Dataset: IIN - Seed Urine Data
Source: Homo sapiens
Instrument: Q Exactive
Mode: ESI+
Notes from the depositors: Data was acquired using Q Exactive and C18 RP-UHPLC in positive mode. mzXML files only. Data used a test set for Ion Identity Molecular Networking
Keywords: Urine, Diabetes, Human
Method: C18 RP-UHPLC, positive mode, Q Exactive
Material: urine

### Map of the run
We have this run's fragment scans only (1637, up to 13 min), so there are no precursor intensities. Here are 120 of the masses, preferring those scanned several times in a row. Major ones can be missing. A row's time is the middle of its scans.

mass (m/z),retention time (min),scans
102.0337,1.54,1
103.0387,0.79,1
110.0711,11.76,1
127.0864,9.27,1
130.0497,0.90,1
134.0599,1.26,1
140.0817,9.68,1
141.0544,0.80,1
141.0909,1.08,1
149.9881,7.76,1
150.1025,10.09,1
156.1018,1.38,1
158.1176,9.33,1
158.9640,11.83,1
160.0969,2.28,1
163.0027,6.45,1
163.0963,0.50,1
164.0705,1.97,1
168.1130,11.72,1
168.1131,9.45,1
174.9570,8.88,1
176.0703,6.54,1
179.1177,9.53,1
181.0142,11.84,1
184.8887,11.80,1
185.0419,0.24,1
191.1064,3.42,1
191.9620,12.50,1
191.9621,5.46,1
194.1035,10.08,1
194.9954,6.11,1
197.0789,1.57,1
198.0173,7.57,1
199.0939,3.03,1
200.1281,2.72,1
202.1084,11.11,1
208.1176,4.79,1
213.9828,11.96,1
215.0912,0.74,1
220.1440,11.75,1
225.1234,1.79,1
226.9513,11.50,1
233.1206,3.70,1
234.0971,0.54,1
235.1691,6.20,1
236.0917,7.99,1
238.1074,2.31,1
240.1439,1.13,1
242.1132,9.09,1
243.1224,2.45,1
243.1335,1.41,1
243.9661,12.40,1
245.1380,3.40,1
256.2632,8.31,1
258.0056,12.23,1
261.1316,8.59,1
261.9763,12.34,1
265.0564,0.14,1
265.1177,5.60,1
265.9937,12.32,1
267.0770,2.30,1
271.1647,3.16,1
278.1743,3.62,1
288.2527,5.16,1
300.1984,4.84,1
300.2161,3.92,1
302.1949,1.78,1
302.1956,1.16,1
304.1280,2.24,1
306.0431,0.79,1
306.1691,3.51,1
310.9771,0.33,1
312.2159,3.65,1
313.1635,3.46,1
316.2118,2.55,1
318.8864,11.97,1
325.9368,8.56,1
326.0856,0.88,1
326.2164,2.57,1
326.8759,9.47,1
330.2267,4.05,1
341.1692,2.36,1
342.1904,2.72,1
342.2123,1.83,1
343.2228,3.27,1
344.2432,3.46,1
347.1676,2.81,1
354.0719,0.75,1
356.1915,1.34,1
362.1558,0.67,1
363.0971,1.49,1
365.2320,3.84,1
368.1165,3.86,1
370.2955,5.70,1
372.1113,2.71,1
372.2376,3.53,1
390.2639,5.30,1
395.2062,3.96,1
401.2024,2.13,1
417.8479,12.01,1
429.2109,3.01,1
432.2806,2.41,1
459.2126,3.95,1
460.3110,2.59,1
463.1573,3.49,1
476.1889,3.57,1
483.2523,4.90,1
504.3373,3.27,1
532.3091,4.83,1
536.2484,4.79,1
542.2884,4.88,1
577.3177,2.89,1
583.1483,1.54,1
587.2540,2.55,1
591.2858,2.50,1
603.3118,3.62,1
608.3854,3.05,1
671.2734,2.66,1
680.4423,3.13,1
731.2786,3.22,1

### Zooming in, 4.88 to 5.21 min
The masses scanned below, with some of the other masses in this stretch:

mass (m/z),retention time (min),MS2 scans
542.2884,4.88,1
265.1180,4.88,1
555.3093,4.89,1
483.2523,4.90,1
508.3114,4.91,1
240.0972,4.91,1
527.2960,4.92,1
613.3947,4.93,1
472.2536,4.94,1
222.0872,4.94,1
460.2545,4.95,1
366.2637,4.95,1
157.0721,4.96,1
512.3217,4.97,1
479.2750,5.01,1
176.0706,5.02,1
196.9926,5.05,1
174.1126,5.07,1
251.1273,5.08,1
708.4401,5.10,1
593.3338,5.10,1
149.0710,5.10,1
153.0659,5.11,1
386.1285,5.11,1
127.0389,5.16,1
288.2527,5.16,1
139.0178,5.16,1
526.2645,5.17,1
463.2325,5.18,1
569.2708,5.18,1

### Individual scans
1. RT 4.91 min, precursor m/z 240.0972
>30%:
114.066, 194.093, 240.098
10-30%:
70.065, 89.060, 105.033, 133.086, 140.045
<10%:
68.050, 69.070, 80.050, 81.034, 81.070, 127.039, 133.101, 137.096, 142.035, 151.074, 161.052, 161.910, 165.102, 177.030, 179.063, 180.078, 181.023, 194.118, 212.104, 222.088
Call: Ion formula probably C10H14N3O4+.
Assigned peaks: 68.050 C4H6N+ (loss of C6H8N2O4); 69.070 C5H9+ (loss of C5H5N3O4); 70.065 C4H8N+ (loss of C6H6N2O4); 80.050 C5H6N+ (loss of C5H8N2O4); 81.034 C5H5O+ (loss of C5H9N3O3); 81.070 C6H9+ (loss of C4H5N3O4); 89.060 C4H9O2+ (loss of C6H5N3O2); 105.033 C7H5O+ (loss of C3H9N3O3); 114.066 C4H8N3O+ (loss of C6H6O3); 127.039 C6H7O3+ (loss of C4H7N3O); 137.096 C9H13O+ (loss of CHN3O3); 140.045 C5H6N3O2+ (loss of C5H8O2); 165.102 C9H13N2O+ (loss of CHNO3); 177.030 C8H5N2O3+; 180.078 C8H10N3O2+ (loss of C2H4O2); 194.093 C9H12N3O2+ (loss of CH2O2); 212.104 C9H14N3O3+ (loss of CO); 222.088 C10H12N3O3+ (loss of H2O); 240.098 C10H14N3O4+ (precursor)

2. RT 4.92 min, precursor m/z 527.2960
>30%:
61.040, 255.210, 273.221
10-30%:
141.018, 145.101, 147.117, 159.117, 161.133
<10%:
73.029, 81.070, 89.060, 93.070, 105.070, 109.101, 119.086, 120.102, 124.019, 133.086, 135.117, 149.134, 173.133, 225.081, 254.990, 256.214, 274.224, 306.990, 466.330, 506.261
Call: By mass alone: 173.133 C13H17+, 161.133 C12H17+, 159.117 C12H15+, 147.117 C11H15+, 145.101 C11H13+, 89.060 C4H9O2+. Candidate ion formulas, none certain: C26H43N2O9+, score 0.37. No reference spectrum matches.

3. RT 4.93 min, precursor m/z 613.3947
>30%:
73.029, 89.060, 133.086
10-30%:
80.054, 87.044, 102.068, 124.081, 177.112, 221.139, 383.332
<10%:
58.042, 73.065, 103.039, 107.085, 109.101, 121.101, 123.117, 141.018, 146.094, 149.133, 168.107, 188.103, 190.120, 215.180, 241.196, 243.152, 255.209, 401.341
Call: Composition C33H57O10+; not identified further. A better scan would help confirm this.
Assigned peaks: 73.029 C3H5O2+; 73.065 C4H9O+; 87.044 C4H7O2+; 89.060 C4H9O2+; 133.086 C6H13O3+; 177.112 C8H17O4+; 221.139 C10H21O5+; 383.332 C27H43O+

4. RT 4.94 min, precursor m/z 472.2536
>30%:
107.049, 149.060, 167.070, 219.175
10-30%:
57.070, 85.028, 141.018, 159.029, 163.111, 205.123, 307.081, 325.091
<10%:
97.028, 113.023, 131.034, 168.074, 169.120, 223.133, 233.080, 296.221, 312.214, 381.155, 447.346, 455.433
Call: C23H38NO9+; most likely C23H34O9 as [M+NH4]+. No structure assigned.
Assigned peaks: 57.070 C4H9+; 85.028 C4H5O2+; 107.049 C7H7O+; 141.018 C6H5O4+; 149.060 C9H9O2+; 159.029 C6H7O5+; 163.111 C11H15O+; 167.070 C9H11O3+; 205.123 C13H17O2+; 219.175 C15H23O+; 233.080 C13H13O4+; 296.221 C17H30NO3+ (loss of C6H8O6)
Chance of each structure for C23H34O9 [M+NH4]+: CC(C)(C)c1cc(CCC(=O)OC2OC(C(=O)O)C(O)C(O)C2O)cc(C(C)(C)C)c1O (in silico) 0.19; none of these 0.81

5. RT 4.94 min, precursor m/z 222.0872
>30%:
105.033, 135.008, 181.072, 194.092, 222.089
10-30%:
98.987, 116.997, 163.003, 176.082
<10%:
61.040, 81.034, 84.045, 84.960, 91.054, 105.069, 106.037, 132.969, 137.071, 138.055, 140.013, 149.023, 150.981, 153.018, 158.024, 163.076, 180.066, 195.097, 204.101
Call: Neutral losses: CO to 194.092, CH2O2 to 176.082. By mass alone: 137.071 C7H9N2O+. No confident formula. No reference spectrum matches.

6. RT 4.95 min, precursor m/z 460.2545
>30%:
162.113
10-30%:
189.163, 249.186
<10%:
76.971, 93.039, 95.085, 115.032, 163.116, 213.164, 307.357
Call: Composition C22H38NO9+; not identified further. A better scan would help confirm this.
Assigned peaks: 95.085 C7H11+; 162.113 C7H16NO3+; 213.164 C16H21+; 249.186 C16H25O2+

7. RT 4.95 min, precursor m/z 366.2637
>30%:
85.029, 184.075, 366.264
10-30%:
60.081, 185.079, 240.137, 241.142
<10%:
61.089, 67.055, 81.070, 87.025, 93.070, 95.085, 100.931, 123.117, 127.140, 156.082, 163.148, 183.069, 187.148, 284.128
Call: Candidate ion formulas, none certain: C21H36NO4+, score 0.66. Assuming C21H36NO4+: assigned product ions: 187.148 C14H19+, 184.075 C12H10NO+, 163.148 C12H19+, 123.117 C9H15+, 95.085 C7H11+, 93.070 C7H9+, 85.029 C4H5O2+, 81.070 C6H9+, 67.055 C5H7+, 60.081 C3H10N+. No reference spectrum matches.

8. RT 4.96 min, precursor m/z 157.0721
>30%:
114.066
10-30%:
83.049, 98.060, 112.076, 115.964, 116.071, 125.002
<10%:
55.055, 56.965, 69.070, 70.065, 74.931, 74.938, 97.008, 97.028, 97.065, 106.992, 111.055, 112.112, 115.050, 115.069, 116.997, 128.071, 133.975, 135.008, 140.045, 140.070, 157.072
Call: C5H9N4O2+; most likely C5H8N4O2 as [M+H]+. No structure assigned.
Assigned peaks: 70.065 C4H8N+ (loss of CHN3O2); 114.066 C4H8N3O+ (loss of HNCO); 140.045 C5H6N3O2+ (loss of NH3); 157.072 C5H9N4O2+ (precursor)

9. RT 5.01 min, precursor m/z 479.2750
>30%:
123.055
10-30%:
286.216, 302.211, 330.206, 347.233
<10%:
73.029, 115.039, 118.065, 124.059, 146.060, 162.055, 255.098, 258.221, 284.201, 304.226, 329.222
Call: Ion formula probably C25H39N2O7+.
Assigned peaks: 123.055 C6H7N2O+; 162.055 C9H8NO2+; 258.221 C18H28N+; 286.216 C19H28NO+ (loss of C6H11NO6); 302.211 C19H28NO2+ (loss of C6H11NO5); 304.226 C19H30NO2+ (loss of C6H9NO5); 330.206 C20H28NO3+ (loss of C5H11NO4); 347.233 C20H31N2O3+ (loss of C5H8O4)

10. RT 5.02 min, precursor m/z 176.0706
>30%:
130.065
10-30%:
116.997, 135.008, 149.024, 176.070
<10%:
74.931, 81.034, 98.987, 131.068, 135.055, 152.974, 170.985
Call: [M+H]+ of C10H9NO2; best candidate, uncertain: Indole-3-acetic acid, O=C(O)Cc1c[nH]c2ccccc12.
Assigned peaks: 130.065 C9H8N+ (loss of CH2O2); 176.070 C10H10NO2+ (precursor)
Chance of each structure for C10H9NO2 [M+H]+: Indole-3-acetic acid, O=C(O)Cc1c[nH]c2ccccc12 0.55; none of these 0.45

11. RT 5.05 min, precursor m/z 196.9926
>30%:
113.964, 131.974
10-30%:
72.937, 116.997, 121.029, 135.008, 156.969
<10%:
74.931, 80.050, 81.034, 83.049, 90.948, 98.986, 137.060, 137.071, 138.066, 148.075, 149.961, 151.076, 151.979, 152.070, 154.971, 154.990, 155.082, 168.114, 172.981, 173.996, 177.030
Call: Reads as inorganic or metal-containing ion.

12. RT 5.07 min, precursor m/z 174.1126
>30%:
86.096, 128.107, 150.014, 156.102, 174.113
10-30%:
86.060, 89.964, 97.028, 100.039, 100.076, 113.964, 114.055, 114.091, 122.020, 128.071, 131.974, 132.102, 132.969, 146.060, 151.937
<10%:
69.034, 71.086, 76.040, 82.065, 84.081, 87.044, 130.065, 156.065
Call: C8H16NO3+; most likely C8H15NO3 as [M+H]+. No structure assigned.
Assigned peaks: 69.034 C4H5O+ (loss of C4H11NO2); 71.086 C5H11+ (loss of C3H5NO3); 76.040 C2H6NO2+ (loss of C6H10O); 82.065 C5H8N+ (loss of C3H8O3); 84.081 C5H10N+ (loss of C3H6O3); 86.060 C4H8NO+ (loss of C4H8O2); 86.096 C5H12N+ (loss of C3H4O3); 87.044 C4H7O2+ (loss of C4H9NO); 97.028 C5H5O2+; 100.039 C4H6NO2+ (loss of C4H10O); 100.076 C5H10NO+ (loss of C3H6O2); 114.055 C5H8NO2+ (loss of C3H8O); 114.091 C6H12NO+ (loss of C2H4O2); 128.071 C6H10NO2+ (loss of C2H6O); 128.107 C7H14NO+ (loss of CH2O2); 132.102 C6H14NO2+ (loss of C2H2O); 156.102 C8H14NO2+ (loss of H2O); 174.113 C8H16NO3+ (precursor)

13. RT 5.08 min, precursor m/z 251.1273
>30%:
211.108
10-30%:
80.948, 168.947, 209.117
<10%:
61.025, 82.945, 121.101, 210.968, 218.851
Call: Composition C14H19O4+; not identified further. A better scan would help confirm this. Much of the strong signal is not assigned to this ion.

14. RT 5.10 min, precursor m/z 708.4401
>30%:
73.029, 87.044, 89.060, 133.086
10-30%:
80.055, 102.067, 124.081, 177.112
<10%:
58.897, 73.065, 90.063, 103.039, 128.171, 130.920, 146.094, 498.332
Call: By mass alone: 133.086 C6H13O3+, 103.039 C4H7O3+, 89.060 C4H9O2+, 87.044 C4H7O2+, 73.065 C4H9O+, 73.029 C3H5O2+. Possible markers: 133.086 (polyethylene glycol unit), 89.060 (polyethylene glycol unit). No confident formula. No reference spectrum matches.

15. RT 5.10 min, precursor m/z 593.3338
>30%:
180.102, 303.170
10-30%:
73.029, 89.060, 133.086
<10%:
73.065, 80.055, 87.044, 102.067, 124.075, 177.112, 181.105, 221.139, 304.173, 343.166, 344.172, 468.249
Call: C33H45N4O6+; most likely C33H44N4O6 as [M+H]+. No structure assigned. A better scan would help confirm this.
Assigned peaks: 73.029 C3H5O2+; 87.044 C4H7O2+; 180.102 C10H14NO2+; 303.170 C17H23N2O3+
Chance of each structure for C33H44N4O6 [M+H]+: Urobilinogen, CCC1=C(C)C(Cc2[nH]c(Cc3[nH]c(CC4NC(=O)C(C)=C4CC)c(C)c3CCC(=O)O)c(CCC(=O)O)c2C)NC1=O 0.45; CCC1=C(C)C(Cc2[nH]c(Cc3[nH]c(CC4NC(=O)C(CC)=C4C)c(C)c3CCC(=O)O)c(CCC(=O)O)c2C)NC1=O 0.04; none of these 0.51

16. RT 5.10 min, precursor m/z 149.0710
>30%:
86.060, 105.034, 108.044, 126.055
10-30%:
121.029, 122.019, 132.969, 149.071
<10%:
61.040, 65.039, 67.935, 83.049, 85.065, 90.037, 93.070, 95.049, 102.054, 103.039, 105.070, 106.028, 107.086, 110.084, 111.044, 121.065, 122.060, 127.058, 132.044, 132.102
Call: Ion formula probably C8H9N2O+.

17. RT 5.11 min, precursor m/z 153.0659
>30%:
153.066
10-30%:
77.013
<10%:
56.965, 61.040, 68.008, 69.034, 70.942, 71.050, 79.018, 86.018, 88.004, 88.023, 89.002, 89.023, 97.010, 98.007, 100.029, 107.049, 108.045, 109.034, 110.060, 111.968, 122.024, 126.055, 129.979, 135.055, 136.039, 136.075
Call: [M+H]+ of C7H8N2O2, probably N1-Methyl-2-pyridone-5-carboxamide, Cn1cc(C(N)=O)ccc1=O.
Assigned peaks: 69.034 C4H5O+ (loss of C3H4N2O); 71.050 C4H7O+ (loss of C3H2N2O); 77.013 C4HN2+ (loss of C3H8O2); 108.045 C6H6NO+ (loss of CH3NO); 110.060 C6H8NO+ (loss of HNCO); 122.024 C6H4NO2+ (loss of CH5N); 126.055 C6H8NO2+ (loss of HCN); 135.055 C7H7N2O+ (loss of H2O); 136.039 C7H6NO2+ (loss of NH3); 153.066 C7H9N2O2+ (precursor)
Chance of each structure for C7H8N2O2 [M+H]+: N1-Methyl-2-pyridone-5-carboxamide, Cn1cc(C(N)=O)ccc1=O 0.86; none of these 0.14

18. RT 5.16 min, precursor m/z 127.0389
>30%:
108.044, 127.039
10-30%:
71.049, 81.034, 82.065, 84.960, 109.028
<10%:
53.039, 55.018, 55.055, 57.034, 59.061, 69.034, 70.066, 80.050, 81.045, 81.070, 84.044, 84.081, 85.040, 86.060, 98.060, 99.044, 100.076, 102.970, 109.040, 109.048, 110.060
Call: Neutral losses: H2O to 109.028, CO to 99.044, CH2O2 to 81.034. By mass alone: 109.028 C6H5O2+, 99.044 C5H7O2+, 85.040 C3H5N2O+, 81.045 C4H5N2+, 81.034 C5H5O+, 71.049 C4H7O+, 69.034 C4H5O+, 57.034 C3H5O+, 55.055 C4H7+, 55.018 C3H3O+, 53.039 C4H5+. No confident formula. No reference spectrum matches.

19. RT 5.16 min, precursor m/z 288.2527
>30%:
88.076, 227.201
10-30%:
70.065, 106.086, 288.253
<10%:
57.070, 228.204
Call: Putatively Lauryl diethanolamide (C16H33NO3, [M+H]+): CCCCCCCCCCCC(=O)N(CCO)CCO Branching and double-bond position are not determined by this spectrum.
Assigned peaks: 70.065 C4H8N+; 88.076 C4H10NO+; 106.086 C4H12NO2+ (loss of C12H22O); 227.201 C14H27O2+ (loss of C2H7NO); 288.253 C16H34NO3+ (precursor)

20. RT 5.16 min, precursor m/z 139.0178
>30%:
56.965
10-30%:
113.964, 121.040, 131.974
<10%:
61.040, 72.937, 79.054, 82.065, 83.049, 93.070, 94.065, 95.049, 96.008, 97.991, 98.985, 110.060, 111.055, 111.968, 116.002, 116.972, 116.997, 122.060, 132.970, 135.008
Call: Reads as calcium adduct ion (CaC4H7N2O+). A better scan would help confirm this.

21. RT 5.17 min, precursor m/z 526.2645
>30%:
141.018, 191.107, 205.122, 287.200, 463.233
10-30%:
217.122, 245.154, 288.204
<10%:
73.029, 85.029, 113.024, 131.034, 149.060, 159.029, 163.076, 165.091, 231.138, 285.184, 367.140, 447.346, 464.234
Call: C26H40NO10+; most likely C26H36O10 as [M+NH4]+. No structure assigned. Class: Prenol lipids.
Assigned peaks: 85.029 C4H5O2+; 113.024 C5H5O3+; 131.034 C5H7O4+; 141.018 C6H5O4+; 149.060 C9H9O2+; 159.029 C6H7O5+; 163.076 C10H11O2+; 165.091 C10H13O2+; 191.107 C12H15O2+; 205.122 C13H17O2+; 217.122 C14H17O2+; 245.154 C16H21O2+; 285.184 C19H25O2+; 287.200 C19H27O2+; 367.140 C18H23O8+ (loss of C8H17NO2); 463.233 C25H35O8+ (loss of CH5NO2)

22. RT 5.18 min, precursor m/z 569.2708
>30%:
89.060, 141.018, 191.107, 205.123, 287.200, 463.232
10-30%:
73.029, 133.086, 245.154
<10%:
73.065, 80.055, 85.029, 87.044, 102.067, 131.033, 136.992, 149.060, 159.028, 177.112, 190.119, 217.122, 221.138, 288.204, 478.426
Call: By mass alone: 133.086 C6H13O3+, 89.060 C4H9O2+, 87.044 C4H7O2+, 73.065 C4H9O+, 73.029 C3H5O2+. Possible markers: 133.086 (polyethylene glycol unit), 89.060 (polyethylene glycol unit). Candidate ion formulas, none certain: C30H42NaO9+, score 0.19; C27H41N2O11+, score 0.13. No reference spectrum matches.

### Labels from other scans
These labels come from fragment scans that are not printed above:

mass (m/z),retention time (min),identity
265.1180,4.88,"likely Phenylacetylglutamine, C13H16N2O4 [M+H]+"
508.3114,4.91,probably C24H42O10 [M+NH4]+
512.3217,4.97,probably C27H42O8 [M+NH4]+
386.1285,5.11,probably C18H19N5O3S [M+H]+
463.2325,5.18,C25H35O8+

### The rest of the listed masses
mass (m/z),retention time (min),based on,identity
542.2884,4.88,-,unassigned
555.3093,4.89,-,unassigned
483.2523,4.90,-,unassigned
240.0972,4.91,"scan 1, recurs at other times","tentatively C10H14N3O4+ (perhaps background, or a peak's tail)"
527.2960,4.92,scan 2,unassigned
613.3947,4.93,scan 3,probably C33H57O10+
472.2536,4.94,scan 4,probably C23H34O9 [M+NH4]+
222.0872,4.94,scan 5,unassigned
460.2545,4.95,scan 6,probably C22H38NO9+
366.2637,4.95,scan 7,unassigned
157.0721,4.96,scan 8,probably C5H8N4O2 [M+H]+
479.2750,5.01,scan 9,tentatively C25H39N2O7+
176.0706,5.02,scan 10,"tentatively Indole-3-acetic acid, C10H9NO2 [M+H]+"
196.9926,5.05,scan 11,probably an inorganic or metal-containing ion
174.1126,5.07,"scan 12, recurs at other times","probably C8H15NO3 [M+H]+ (perhaps background, or a peak's tail)"
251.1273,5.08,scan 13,probably C14H19O4+ (the spectrum may be mixed)
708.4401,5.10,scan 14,unassigned
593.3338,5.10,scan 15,probably C33H44N4O6 [M+H]+
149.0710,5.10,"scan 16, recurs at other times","tentatively C8H9N2O+ (perhaps background, or a peak's tail)"
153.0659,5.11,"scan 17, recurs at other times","likely N1-Methyl-2-pyridone-5-carboxamide, C7H8N2O2 [M+H]+ (perhaps background, or a peak's tail)"
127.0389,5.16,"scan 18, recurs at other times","unassigned (perhaps background, or a peak's tail)"
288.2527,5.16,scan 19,"putatively Lauryl diethanolamide or an isomer, C16H33NO3 [M+H]+, usually a lab contaminant"
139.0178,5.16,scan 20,probably a calcium adduct ion
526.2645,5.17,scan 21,probably C26H36O10 [M+NH4]+
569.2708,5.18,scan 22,unassigned